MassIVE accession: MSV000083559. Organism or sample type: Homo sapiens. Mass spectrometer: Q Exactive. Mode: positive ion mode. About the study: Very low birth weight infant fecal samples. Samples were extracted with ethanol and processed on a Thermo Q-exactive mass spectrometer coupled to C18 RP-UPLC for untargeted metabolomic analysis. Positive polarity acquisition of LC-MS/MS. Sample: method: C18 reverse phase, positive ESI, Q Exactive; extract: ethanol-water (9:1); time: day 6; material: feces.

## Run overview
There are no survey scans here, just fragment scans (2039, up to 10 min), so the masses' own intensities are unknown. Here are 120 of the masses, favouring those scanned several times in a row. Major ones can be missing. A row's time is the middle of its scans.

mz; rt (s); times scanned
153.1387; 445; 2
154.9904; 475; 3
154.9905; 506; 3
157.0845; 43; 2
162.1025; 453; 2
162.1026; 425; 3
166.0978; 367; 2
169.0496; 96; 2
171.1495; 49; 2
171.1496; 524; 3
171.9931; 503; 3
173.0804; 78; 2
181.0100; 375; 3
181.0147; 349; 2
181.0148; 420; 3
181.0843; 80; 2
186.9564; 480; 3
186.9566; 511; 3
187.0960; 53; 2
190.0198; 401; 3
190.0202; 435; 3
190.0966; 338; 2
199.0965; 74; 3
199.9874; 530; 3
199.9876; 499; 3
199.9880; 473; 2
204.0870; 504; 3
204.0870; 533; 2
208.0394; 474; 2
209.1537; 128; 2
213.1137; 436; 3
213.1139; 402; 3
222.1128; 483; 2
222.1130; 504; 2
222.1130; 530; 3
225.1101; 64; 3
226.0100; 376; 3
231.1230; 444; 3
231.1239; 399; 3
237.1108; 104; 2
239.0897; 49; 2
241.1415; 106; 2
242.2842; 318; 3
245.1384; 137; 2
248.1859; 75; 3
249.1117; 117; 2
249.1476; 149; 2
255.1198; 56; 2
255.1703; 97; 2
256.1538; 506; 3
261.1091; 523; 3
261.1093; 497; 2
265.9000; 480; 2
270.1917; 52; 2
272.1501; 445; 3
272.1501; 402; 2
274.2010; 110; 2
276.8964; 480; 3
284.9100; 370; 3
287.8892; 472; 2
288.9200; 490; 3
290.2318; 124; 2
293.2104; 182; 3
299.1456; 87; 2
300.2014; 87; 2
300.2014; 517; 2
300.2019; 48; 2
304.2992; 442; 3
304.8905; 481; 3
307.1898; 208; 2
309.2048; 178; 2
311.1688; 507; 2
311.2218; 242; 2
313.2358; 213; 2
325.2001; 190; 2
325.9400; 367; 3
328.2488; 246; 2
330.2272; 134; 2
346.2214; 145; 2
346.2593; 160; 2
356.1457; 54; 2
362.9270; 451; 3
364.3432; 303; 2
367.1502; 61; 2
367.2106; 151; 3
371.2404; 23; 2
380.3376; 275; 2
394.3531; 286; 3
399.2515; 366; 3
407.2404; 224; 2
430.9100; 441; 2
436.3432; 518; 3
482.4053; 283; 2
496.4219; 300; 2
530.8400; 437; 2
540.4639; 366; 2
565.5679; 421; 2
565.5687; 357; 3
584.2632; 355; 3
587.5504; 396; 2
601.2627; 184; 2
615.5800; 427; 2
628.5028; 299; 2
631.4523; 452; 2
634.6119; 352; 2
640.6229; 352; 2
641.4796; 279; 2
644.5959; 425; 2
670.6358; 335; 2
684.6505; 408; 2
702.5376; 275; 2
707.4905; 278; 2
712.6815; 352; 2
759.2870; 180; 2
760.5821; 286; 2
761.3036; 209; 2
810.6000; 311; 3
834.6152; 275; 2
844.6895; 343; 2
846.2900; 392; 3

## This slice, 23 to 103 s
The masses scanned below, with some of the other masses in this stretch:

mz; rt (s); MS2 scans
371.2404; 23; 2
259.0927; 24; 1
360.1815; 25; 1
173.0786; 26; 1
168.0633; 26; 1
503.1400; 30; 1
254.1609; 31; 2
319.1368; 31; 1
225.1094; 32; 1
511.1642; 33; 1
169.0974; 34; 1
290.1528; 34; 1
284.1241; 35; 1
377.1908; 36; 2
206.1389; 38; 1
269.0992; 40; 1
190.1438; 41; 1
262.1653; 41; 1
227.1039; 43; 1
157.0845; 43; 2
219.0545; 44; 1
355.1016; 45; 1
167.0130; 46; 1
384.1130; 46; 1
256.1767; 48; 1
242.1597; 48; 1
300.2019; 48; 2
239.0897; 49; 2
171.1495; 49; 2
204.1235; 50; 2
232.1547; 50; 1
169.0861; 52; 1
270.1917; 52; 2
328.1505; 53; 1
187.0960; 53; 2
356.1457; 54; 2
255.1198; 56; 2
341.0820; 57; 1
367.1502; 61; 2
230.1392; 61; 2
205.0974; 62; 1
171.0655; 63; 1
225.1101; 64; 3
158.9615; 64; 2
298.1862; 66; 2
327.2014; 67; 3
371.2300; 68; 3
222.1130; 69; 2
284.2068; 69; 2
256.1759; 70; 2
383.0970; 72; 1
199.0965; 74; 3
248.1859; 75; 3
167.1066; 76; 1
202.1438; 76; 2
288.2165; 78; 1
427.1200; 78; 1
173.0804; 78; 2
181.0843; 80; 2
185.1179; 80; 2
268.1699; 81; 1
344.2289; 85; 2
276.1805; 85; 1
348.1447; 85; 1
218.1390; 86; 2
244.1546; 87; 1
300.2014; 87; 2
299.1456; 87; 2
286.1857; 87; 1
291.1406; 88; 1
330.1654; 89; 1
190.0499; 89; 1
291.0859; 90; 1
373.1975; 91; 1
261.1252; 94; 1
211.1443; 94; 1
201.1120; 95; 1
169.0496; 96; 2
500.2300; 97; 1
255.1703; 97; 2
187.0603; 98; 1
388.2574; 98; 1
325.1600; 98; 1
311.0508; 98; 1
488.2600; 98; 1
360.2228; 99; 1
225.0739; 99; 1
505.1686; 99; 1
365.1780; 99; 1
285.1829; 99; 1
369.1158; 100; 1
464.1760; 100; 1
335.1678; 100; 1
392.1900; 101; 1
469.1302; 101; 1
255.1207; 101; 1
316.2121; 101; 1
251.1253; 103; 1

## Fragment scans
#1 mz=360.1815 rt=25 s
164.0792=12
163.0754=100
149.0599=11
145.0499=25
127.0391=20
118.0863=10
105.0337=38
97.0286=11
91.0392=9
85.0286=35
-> [M+NH4]+ of C20H22O5; a weak lead is Di(propylene glycol) dibenzoate, CC(COCC(C)OC(=O)c1ccccc1)OC(=O)c1ccccc1 or something close to it. Class: Benzene and substituted derivatives. This scan alone may not settle the call.
Annotated peaks:
- 163.0754: C10H11O2+ loss of C10H15NO3
- 149.0599: C9H9O2+
- 145.0499: C6H9O4+
- 127.0391: C6H7O3+
- 105.0337: C7H5O+
- 97.0286: C5H5O2+
- 91.0392: C3H7O3+
- 85.0286: C4H5O2+
Ranked candidates for C20H22O5 [M+NH4]+:
- Di(propylene glycol) dibenzoate, CC(COCC(C)OC(=O)c1ccccc1)OC(=O)c1ccccc1: 0.29
- 2-(2-benzoyloxypropoxy)propyl benzoate, CC(COC(=O)c1ccccc1)OCC(C)OC(=O)c1ccccc1: 0.15
- 2-(1-benzoyloxypropan-2-yloxy)propyl benzoate, CC(COC(=O)c1ccccc1)OC(C)COC(=O)c1ccccc1: 0.08
- 3-(3-benzoyloxypropoxy)propyl benzoate, O=C(OCCCOCCCOC(=O)c1ccccc1)c1ccccc1: 0.04
- other: 0.44

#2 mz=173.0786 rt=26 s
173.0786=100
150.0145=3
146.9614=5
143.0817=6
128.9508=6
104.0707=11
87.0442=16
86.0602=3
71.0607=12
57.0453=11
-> Tentative composition C6H14NaO4+.

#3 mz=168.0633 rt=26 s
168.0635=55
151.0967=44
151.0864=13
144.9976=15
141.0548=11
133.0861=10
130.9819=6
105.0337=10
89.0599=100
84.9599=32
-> Small ions: 89.0599 C4H9O2+. No confident formula. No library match.

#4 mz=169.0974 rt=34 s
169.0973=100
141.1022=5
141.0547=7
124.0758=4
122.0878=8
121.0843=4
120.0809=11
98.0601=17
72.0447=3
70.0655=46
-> Likely formula C8H12N2O2 ([M+H]+, ion C8H13N2O2+). Class: Carboxylic acids and derivatives.
Annotated peaks:
- 169.0973: C8H13N2O2+ (precursor)
- 141.1022: C7H13N2O+ loss of CO
- 124.0758: C7H10NO+ loss of CH3NO
- 98.0601: C5H8NO+ loss of C3H5NO
- 72.0447: C3H6NO+ loss of C5H7NO
- 70.0655: C4H8N+ loss of C4H5NO2
Ranked candidates for C8H12N2O2 [M+H]+:
- Cyclo(-Ala-Pro), CC1N=C(O)C2CCCN2C1=O: 0.48
- other: 0.52

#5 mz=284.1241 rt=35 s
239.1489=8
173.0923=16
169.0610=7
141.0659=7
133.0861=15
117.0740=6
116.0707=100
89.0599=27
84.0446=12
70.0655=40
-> [M+H]+ of C12H17N3O5; a weak lead is O=C1CCC(C(=O)NCC(=O)N2CCCC2C(=O)O)N1 or something close to it.
Annotated peaks:
- 173.0923: C7H13N2O3+ loss of C5H5NO2
- 169.0610: C7H9N2O3+ loss of C5H9NO2
- 141.0659: C6H9N2O2+ loss of C6H9NO3
- 133.0861: C6H13O3+ loss of C6H5N3O2
- 116.0707: C5H10NO2+ loss of C7H8N2O3
- 89.0599: C4H9O2+ loss of C8H9N3O3
- 84.0446: C4H6NO+
- 70.0655: C4H8N+

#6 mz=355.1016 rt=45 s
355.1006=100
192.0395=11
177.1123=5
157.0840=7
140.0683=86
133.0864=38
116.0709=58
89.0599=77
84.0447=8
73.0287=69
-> Tentative composition C14H20NaO9+.
Annotated peaks:
- 355.1006: C14H20NaO9+ (precursor)
- 192.0395: C8H9NaO4+•
- 177.1123: C8H17O4+ loss of C6H3NaO5
- 157.0840: C6H14NaO3+ loss of C8H6O6
- 133.0864: C6H13O3+
- 89.0599: C4H9O2+
- 73.0287: C3H5O2+
Ranked candidates for C14H20O9 [M+Na]+:
- Koaburaside, COc1cc(OC2OC(CO)C(O)C(O)C2O)cc(OC)c1O: 0.24
- Leonuriside A, COc1cc(O)cc(OC)c1OC1OC(CO)C(O)C(O)C1O: 0.06
- other: 0.70

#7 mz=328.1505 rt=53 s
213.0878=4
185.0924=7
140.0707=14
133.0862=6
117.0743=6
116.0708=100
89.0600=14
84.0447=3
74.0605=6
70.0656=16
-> Likely formula C14H21N3O6 ([M+H]+, ion C14H22N3O6+).
Annotated peaks:
- 185.0924: C8H13N2O3+ loss of C6H9NO3
- 140.0707: C7H10NO2+ loss of C7H12N2O4
- 133.0862: C6H13O3+ loss of C8H9N3O3
- 116.0708: C5H10NO2+
- 89.0600: C4H9O2+
- 74.0605: C3H8NO+
- 70.0656: C4H8N+

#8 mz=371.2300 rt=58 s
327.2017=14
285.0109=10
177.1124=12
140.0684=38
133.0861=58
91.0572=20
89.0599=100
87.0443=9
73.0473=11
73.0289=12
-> Tentatively Octaethylene glycol, OCCOCCOCCOCCOCCOCCOCCOCCO (C16H34O9, [M+H]+). Class: Organooxygen compounds.
Annotated peaks:
- 327.2017: C14H31O8+ loss of C2H4O
- 177.1124: C8H17O4+ loss of C8H18O5
- 133.0861: C6H13O3+
- 89.0599: C4H9O2+
- 87.0443: C4H7O2+
- 73.0289: C3H5O2+
Ranked candidates for C16H34O9 [M+H]+:
- Octaethylene glycol, OCCOCCOCCOCCOCCOCCOCCOCCO: 0.51
- other: 0.49

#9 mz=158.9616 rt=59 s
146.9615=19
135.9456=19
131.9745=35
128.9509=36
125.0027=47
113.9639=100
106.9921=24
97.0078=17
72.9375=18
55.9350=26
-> Reads as salt cluster ion.

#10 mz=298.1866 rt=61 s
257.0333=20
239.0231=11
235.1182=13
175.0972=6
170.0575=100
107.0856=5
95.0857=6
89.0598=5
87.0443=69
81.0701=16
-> Likely formula C12H24O7 ([M+NH4]+, ion C12H28NO7+).

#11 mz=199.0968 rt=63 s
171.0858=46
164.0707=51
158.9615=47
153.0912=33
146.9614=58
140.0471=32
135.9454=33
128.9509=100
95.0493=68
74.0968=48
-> Likely formula C10H14O4 ([M+H]+, ion C10H15O4+). Much of the strong signal is not assigned to this ion.

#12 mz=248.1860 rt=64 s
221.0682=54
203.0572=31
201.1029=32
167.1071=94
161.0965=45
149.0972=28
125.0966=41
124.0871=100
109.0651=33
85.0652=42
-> Likely formula C12H22O4 ([M+NH4]+, ion C12H26NO4+).

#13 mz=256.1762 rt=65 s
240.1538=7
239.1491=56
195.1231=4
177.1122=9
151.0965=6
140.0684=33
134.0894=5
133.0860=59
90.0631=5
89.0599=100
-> Likely pentaethylene glycol, OCCOCCOCCOCCOCCO (C10H22O6, [M+NH4]+). Class: Organooxygen compounds.
Annotated peaks:
- 239.1491: C10H23O6+ loss of NH3
- 195.1231: C8H19O5+ (piece *OCCOCCOCCOCCO)
- 177.1122: C8H17O4+ (piece *CCOCCOCCOCCO)
- 151.0965: C6H15O4+ (piece *OCCOCCOCCO)
- 133.0860: C6H13O3+ (piece *CCOCCOCCO)
- 89.0599: C4H9O2+ (piece *CCOCCO)
Ranked candidates for C10H22O6 [M+NH4]+:
- pentaethylene glycol, OCCOCCOCCOCCOCCO: 0.89
- other: 0.11

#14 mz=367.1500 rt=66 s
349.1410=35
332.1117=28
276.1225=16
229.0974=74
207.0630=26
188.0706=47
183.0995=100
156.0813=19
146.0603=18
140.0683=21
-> Ion formula C17H23N2O7+; adduct and structure open. This scan alone may not settle the call.
Annotated peaks:
- 349.1410: C17H21N2O6+ loss of H2O
- 332.1117: C17H18NO6+ loss of H2O + NH3
- 276.1225: C15H18NO4+ loss of C2H5NO3
- 229.0974: C13H13N2O2+ loss of C4H10O5
- 188.0706: C11H10NO2+ loss of C6H13NO5
- 156.0813: C11H10N+
- 146.0603: C9H8NO+

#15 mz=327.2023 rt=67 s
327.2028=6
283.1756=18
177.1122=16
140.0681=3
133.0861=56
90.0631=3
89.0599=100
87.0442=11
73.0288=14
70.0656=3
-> Tentatively heptaethylene glycol, OCCOCCOCCOCCOCCOCCOCCO (C14H30O8, [M+H]+). Class: Organooxygen compounds.
Annotated peaks:
- 327.2028: C14H31O8+ (precursor)
- 283.1756: C12H27O7+ loss of C2H4O
- 177.1122: C8H17O4+ loss of C6H14O4
- 133.0861: C6H13O3+ loss of C8H18O5
- 89.0599: C4H9O2+
- 87.0442: C4H7O2+
- 73.0288: C3H5O2+
Ranked candidates for C14H30O8 [M+H]+:
- heptaethylene glycol, OCCOCCOCCOCCOCCOCCOCCO: 0.59
- other: 0.41

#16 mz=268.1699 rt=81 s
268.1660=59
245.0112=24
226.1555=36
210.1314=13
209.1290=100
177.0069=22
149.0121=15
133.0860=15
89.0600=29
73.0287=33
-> Small ions: 89.0600 C4H9O2+. No confident formula. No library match.

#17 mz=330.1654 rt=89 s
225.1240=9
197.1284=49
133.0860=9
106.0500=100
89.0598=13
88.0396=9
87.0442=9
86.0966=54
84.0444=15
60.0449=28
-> Ion formula C14H24N3O6+; adduct and structure open. Class: Carboxylic acids and derivatives.
Annotated peaks:
- 225.1240: C11H17N2O3+ loss of C3H7NO3
- 197.1284: C10H17N2O2+ loss of C4H7NO4
- 133.0860: C6H13O3+ loss of C8H11N3O3
- 106.0500: C3H8NO3+
- 89.0598: C4H9O2+
- 88.0396: C3H6NO2+
- 87.0442: C4H7O2+
- 86.0966: C5H12N+
- 84.0444: C4H6NO+
- 60.0449: C2H6NO+
Ranked candidates:
- Glu-Leu-Ser, CC(C)CC(NC(=O)C(N)CCC(=O)O)C(=O)NC(CO)C(=O)O as [M+H-H2O]+: 0.12
- CC(C)CC(NC(=O)C1CCC(=O)N1)C(=O)NC(CO)C(=O)O as [M+H]+ (in silico): 0.07
- Glu-Ile-Ser, CCC(C)C(NC(=O)C(N)CCC(=O)O)C(=O)NC(CO)C(=O)O as [M+H-H2O]+: 0.04
- other: 0.77

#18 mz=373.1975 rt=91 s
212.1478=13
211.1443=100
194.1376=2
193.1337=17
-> Precursor loses C6H10O5 to 211.1443, C6H12O6 to 193.1337. Candidate ion formulas, none certain: C18H33N2O2S2+, score 0.21. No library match.

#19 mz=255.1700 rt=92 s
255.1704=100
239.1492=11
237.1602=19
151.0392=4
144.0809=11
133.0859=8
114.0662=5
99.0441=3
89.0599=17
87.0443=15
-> Tentative composition C13H23N2O3+.
Annotated peaks:
- 255.1704: C13H23N2O3+ (precursor)
- 237.1602: C13H21N2O2+ loss of H2O
- 144.0809: C10H10N+
- 99.0441: C5H7O2+ loss of C8H16N2O
- 87.0443: C4H7O2+ loss of C9H16N2O

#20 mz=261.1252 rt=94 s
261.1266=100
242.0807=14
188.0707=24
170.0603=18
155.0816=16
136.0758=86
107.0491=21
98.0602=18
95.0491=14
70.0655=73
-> Small ions: 70.0655 C4H8N+. No confident formula. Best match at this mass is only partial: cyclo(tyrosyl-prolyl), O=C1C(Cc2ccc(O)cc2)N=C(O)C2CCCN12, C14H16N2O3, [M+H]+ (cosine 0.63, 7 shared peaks).

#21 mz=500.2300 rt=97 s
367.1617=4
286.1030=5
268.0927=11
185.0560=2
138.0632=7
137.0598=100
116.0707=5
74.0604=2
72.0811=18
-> Small ions: 116.0707 C5H10NO2+, 72.0811 C4H10N+. No confident formula. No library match.

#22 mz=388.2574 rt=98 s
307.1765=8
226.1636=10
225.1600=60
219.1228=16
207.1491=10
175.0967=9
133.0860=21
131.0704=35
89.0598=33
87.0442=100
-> Small ions: 89.0598 C4H9O2+, 87.0442 C4H7O2+. No confident formula. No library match.

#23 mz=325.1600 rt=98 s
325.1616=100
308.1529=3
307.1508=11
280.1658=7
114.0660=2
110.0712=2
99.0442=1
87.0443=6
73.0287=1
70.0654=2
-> Precursor loses H2O to 307.1508. Small ions: 114.0660 C4H8N3O+, 110.0712 C5H8N3+, 87.0443 C4H7O2+, 73.0287 C3H5O2+, 70.0654 C4H8N+. Candidate ion formulas, none certain: C13H21N6O4+, score 0.27. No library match.

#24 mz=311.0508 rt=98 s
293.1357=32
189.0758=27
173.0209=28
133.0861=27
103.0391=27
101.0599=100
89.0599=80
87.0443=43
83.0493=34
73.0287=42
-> Small ions: 103.0391 C4H7O3+, 89.0599 C4H9O2+, 87.0443 C4H7O2+, 73.0287 C3H5O2+. No confident formula. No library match.

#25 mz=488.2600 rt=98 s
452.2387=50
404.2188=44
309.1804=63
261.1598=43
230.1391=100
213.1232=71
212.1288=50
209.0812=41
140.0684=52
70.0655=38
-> Likely formula C22H37N3O9 ([M+H]+, ion C22H38N3O9+).
Annotated peaks:
- 452.2387: C22H34N3O7+ loss of 2 H2O
- 404.2188: C21H30N3O5+
- 309.1804: C16H25N2O4+ loss of C6H13NO5
- 261.1598: C15H21N2O2+
- 230.1391: C11H20NO4+
- 213.1232: C10H17N2O3+
- 212.1288: C11H18NO3+
- 209.0812: C11H13O4+
- 70.0655: C4H8N+
Ranked candidates for C22H37N3O9 [M+H]+:
- CC(C)CC(NCC(=O)C(O)C(O)C(O)CO)C(=O)N1CCCC1C(=O)N1CCCC1C(=O)O (in silico): 0.10
- CCC(C)C(NCC(=O)C(O)C(O)C(O)CO)C(=O)N1CCCC1C(=O)N1CCCC1C(=O)O (in silico): 0.06
- other: 0.84

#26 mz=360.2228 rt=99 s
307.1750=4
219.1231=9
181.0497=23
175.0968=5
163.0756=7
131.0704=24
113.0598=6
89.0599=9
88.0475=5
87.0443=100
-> Tentative composition C14H34NO9+.
Annotated peaks:
- 307.1750: C14H27O7+ loss of 2 H2O + NH3
- 181.0497: C9H9O4+
- 175.0968: C8H15O4+
- 163.0756: C10H11O2+
- 131.0704: C6H11O3+
- 113.0598: C6H9O2+
- 89.0599: C4H9O2+
- 87.0443: C4H7O2+

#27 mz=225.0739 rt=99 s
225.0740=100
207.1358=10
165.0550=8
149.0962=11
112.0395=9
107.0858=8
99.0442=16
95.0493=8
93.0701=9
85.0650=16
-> Likely formula C9H14O5 ([M+Na]+, ion C9H14NaO5+).
Annotated peaks:
- 225.0740: C9H14NaO5+ (precursor)
- 165.0550: C9H9O3+
- 107.0858: C8H11+ loss of CH3NaO5
- 99.0442: C5H7O2+ loss of C4H7NaO3
- 95.0493: C6H7O+ loss of C3H7NaO4
- 93.0701: C7H9+ loss of C2H5NaO5
- 85.0650: C5H9O+ loss of C4H5NaO4

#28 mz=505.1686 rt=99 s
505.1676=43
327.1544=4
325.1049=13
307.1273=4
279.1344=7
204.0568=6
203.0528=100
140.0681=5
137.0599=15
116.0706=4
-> [M+Na]+ of C23H30O11; a weak lead is Hovetrichoside A, COc1cc(C(CO)C(OC2OC(CO)C(O)C(O)C2O)c2ccc(O)c(OC)c2)ccc1O or something close to it. Class: Stilbenes.
Annotated peaks:
- 505.1676: C23H30NaO11+ (precursor)
- 325.1049: C17H18NaO5+ loss of C6H12O6
- 279.1344: C17H20NaO2+
- 203.0528: C6H12NaO6+
- 137.0599: C8H9O2+

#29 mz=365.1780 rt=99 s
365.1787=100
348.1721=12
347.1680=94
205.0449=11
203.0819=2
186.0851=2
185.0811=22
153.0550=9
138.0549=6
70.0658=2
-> Precursor loses H2O to 347.1680. Small ions: 153.0550 C8H9O3+. No confident formula. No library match.

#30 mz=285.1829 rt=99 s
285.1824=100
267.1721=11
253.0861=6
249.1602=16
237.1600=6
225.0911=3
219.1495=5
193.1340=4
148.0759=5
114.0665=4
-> Precursor loses H2O to 267.1721. No confident formula. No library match.

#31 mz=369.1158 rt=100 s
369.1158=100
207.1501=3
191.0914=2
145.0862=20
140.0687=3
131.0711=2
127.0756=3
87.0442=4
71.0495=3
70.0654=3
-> Small ions: 131.0711 C6H11O3+, 87.0442 C4H7O2+, 71.0495 C4H7O+, 70.0654 C4H8N+. No confident formula. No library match.

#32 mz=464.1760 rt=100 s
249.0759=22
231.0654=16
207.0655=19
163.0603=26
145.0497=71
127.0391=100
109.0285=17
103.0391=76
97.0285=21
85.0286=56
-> [M+NH4]+ of C19H26O12; a weak lead is COc1cc(OC2OC(COC(=O)CC(C)(O)CC(=O)O)C(O)C(O)C2O)ccc1O or something close to it.
Annotated peaks:
- 249.0759: C13H13O5+
- 231.0654: C13H11O4+
- 207.0655: C11H11O4+
- 163.0603: C6H11O5+
- 145.0497: C6H9O4+
- 127.0391: C6H7O3+
- 109.0285: C6H5O2+
- 103.0391: C4H7O3+
- 97.0285: C5H5O2+
- 85.0286: C4H5O2+
Ranked candidates for C19H26O12 [M+NH4]+:
- COc1cc(OC2OC(COC(=O)CC(C)(O)CC(=O)O)C(O)C(O)C2O)ccc1O: 0.28
- other: 0.72

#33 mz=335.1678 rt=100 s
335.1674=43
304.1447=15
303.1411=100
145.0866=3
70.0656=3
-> Tentative composition C13H28NaO8+.
Annotated peaks:
- 335.1674: C13H28NaO8+ (precursor)
- 303.1411: C12H24NaO7+ loss of CH4O

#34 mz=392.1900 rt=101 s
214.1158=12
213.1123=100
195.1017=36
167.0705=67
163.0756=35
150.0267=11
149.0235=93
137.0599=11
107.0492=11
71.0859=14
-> [M+NH4]+ of C17H26O9; a weak lead is Dihydrosyringin, COc1cc(CCCO)cc(OC)c1OC1OC(CO)C(O)C(O)C1O or something close to it. Class: Organooxygen compounds.
Annotated peaks:
- 213.1123: C11H17O4+ loss of C6H13NO5
- 195.1017: C11H15O3+ loss of C6H15NO6
- 167.0705: C9H11O3+
- 163.0756: C10H11O2+
- 149.0235: C8H5O3+
- 137.0599: C8H9O2+
- 107.0492: C7H7O+
- 71.0859: C5H11+

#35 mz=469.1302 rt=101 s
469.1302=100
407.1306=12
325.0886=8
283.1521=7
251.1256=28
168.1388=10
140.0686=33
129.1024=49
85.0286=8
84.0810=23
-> Appears at about the same time as scan 32, and together they fit one molecule, C19H26O12, as [M+NH4]+ there and [M+Na]+ here. Without that clue: Small ions: 168.1388 C10H18NO+, 85.0286 C4H5O2+, 84.0810 C5H10N+. No confident formula. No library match.

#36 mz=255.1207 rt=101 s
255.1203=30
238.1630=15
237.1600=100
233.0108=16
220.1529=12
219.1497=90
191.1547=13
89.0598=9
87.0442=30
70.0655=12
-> Small ions: 89.0598 C4H9O2+, 87.0442 C4H7O2+, 70.0655 C4H8N+. No confident formula. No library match.

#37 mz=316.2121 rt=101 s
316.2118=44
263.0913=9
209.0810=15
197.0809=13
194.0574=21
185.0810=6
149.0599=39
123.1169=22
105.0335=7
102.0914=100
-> Likely formula C16H29NO5 ([M+H]+, ion C16H30NO5+). This scan alone may not settle the call.
Annotated peaks:
- 316.2118: C16H30NO5+ (precursor)
- 185.0810: C9H13O4+ loss of C7H17NO
- 149.0599: C9H9O2+
- 123.1169: C9H15+ loss of C7H15NO5
- 105.0335: C7H5O+
- 102.0914: C5H12NO+
Ranked candidates for C16H29NO5 [M+H]+:
- COC(=O)CCC(=O)OCCN1C(C)(C)CC(O)CC1(C)C: 0.40
- C=C(CC(=O)OC)OOCCN1C(C)(C)CC(O)CC1(C)C: 0.04
- other: 0.56

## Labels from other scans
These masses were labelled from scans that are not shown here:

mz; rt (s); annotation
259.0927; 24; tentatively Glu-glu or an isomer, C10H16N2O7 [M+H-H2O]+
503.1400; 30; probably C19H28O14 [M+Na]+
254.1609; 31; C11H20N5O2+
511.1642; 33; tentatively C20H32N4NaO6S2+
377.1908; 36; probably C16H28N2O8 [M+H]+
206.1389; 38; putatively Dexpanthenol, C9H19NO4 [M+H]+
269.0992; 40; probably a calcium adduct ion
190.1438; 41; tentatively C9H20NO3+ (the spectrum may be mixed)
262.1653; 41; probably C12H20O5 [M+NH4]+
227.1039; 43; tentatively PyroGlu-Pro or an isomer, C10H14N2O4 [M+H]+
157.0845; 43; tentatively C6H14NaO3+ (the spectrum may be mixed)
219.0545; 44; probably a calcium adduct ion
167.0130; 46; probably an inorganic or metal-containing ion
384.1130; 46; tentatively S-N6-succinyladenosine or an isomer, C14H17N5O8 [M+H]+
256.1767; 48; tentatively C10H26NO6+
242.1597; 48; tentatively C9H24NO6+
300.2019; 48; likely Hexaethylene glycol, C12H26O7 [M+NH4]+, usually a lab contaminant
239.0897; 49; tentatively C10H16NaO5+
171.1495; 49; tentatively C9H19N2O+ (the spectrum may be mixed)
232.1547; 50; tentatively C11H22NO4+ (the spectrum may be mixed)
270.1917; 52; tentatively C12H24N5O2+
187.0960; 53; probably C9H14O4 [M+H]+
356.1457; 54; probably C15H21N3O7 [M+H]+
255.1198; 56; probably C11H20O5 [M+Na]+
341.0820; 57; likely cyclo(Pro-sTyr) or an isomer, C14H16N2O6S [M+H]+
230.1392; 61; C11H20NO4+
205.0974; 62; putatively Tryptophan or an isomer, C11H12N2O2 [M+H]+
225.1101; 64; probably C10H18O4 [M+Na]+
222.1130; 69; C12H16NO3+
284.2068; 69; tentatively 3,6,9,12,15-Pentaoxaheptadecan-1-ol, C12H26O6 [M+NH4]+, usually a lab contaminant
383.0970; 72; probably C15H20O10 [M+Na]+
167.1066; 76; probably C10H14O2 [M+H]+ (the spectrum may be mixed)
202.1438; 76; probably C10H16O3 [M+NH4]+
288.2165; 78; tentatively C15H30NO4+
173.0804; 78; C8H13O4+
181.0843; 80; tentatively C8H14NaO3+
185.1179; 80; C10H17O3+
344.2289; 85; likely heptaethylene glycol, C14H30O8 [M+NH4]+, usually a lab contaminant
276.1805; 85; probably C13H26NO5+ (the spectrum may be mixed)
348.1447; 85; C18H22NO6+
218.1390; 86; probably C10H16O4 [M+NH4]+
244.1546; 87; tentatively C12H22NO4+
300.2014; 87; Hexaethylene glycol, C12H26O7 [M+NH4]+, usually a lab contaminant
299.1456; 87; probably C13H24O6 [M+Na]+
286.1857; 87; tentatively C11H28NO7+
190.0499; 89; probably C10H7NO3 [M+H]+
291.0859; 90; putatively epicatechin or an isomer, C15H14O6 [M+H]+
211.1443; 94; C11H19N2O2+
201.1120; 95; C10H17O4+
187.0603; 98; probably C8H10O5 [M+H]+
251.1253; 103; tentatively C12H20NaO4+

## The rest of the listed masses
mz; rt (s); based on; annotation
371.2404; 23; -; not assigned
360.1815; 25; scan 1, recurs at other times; tentatively Di(propylene glycol) dibenzoate or an isomer, C20H22O5 [M+NH4]+, usually a lab contaminant (perhaps background, or a peak's tail)
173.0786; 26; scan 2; tentatively C6H14NaO4+
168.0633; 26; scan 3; not assigned
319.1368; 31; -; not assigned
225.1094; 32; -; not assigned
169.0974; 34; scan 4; probably C8H12N2O2 [M+H]+
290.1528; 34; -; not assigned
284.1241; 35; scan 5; tentatively O=C1CCC(C(=O)NCC(=O)N2CCCC2C(=O)O)N1 or an isomer, C12H17N3O5 [M+H]+
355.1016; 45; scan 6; tentatively C14H20NaO9+
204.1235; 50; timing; probably [M+NH4]+ of the molecule that gives 187.0960 (C9H14O4)
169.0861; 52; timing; probably [M+H-H2O]+ of the molecule that gives 187.0960 (C9H14O4)
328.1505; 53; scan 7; probably C14H21N3O6 [M+H]+
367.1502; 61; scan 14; probably C17H23N2O7+
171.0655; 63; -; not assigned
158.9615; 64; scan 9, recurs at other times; probably a salt cluster ion (perhaps background, or a peak's tail)
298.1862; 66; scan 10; probably C12H24O7 [M+NH4]+
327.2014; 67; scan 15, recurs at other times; tentatively heptaethylene glycol, C14H30O8 [M+H]+, usually a lab contaminant (perhaps background, or a peak's tail)
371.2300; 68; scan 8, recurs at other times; tentatively Octaethylene glycol, C16H34O9 [M+H]+, usually a lab contaminant (perhaps background, or a peak's tail)
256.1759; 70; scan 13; likely pentaethylene glycol, C10H22O6 [M+NH4]+, usually a lab contaminant
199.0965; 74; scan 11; probably C10H14O4 [M+H]+ (the spectrum may be mixed)
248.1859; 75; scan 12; probably C12H22O4 [M+NH4]+
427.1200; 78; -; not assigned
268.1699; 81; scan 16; not assigned
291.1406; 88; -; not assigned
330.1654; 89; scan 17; C14H24N3O6+
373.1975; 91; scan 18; not assigned
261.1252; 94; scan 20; not assigned
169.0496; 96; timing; probably [M+H-H2O]+ of the molecule that gives 187.0603 (C8H10O5)
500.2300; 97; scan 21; not assigned
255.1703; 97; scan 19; tentatively C13H23N2O3+
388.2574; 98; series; probably an ethoxylated polymer, in a series with steps of C2H4O
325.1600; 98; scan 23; not assigned
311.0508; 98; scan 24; not assigned
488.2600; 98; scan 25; probably C22H37N3O9 [M+H]+
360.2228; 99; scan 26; tentatively C14H34NO9+, in a PEG-type series, so probably a contaminant
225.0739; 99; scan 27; probably C9H14O5 [M+Na]+
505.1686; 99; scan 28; tentatively Hovetrichoside A or an isomer, C23H30O11 [M+Na]+
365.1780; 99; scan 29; not assigned
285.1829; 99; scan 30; not assigned
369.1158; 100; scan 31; not assigned
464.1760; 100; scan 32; tentatively COc1cc(OC2OC(COC(=O)CC(C)(O)CC(=O)O)C(O)C(O)C2O)ccc1O or an isomer, C19H26O12 [M+NH4]+
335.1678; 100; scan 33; tentatively C13H28NaO8+
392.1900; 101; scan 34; tentatively Dihydrosyringin or an isomer, C17H26O9 [M+NH4]+
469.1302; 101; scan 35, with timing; probably [M+Na]+ of the molecule that gives 464.1760 (C19H26O12)
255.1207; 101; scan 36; not assigned
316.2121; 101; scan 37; probably C16H29NO5 [M+H]+

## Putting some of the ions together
- At 53 s, 3 masses probably come from one molecule, C9H14O4: 187.0960 [M+H]+, 204.1235 [M+NH4]+ and 169.0861 [M+H-H2O]+.
- At 98 s, 2 masses probably come from one molecule, C8H10O5: 187.0603 [M+H]+ and 169.0496 [M+H-H2O]+.
- At 100 s, 2 masses probably come from one molecule, tentatively COc1cc(OC2OC(COC(=O)CC(C)(O)CC(=O)O)C(O)C(O)C2O)ccc1O or an isomer (C19H26O12): 464.1760 [M+NH4]+ and 469.1302 [M+Na]+.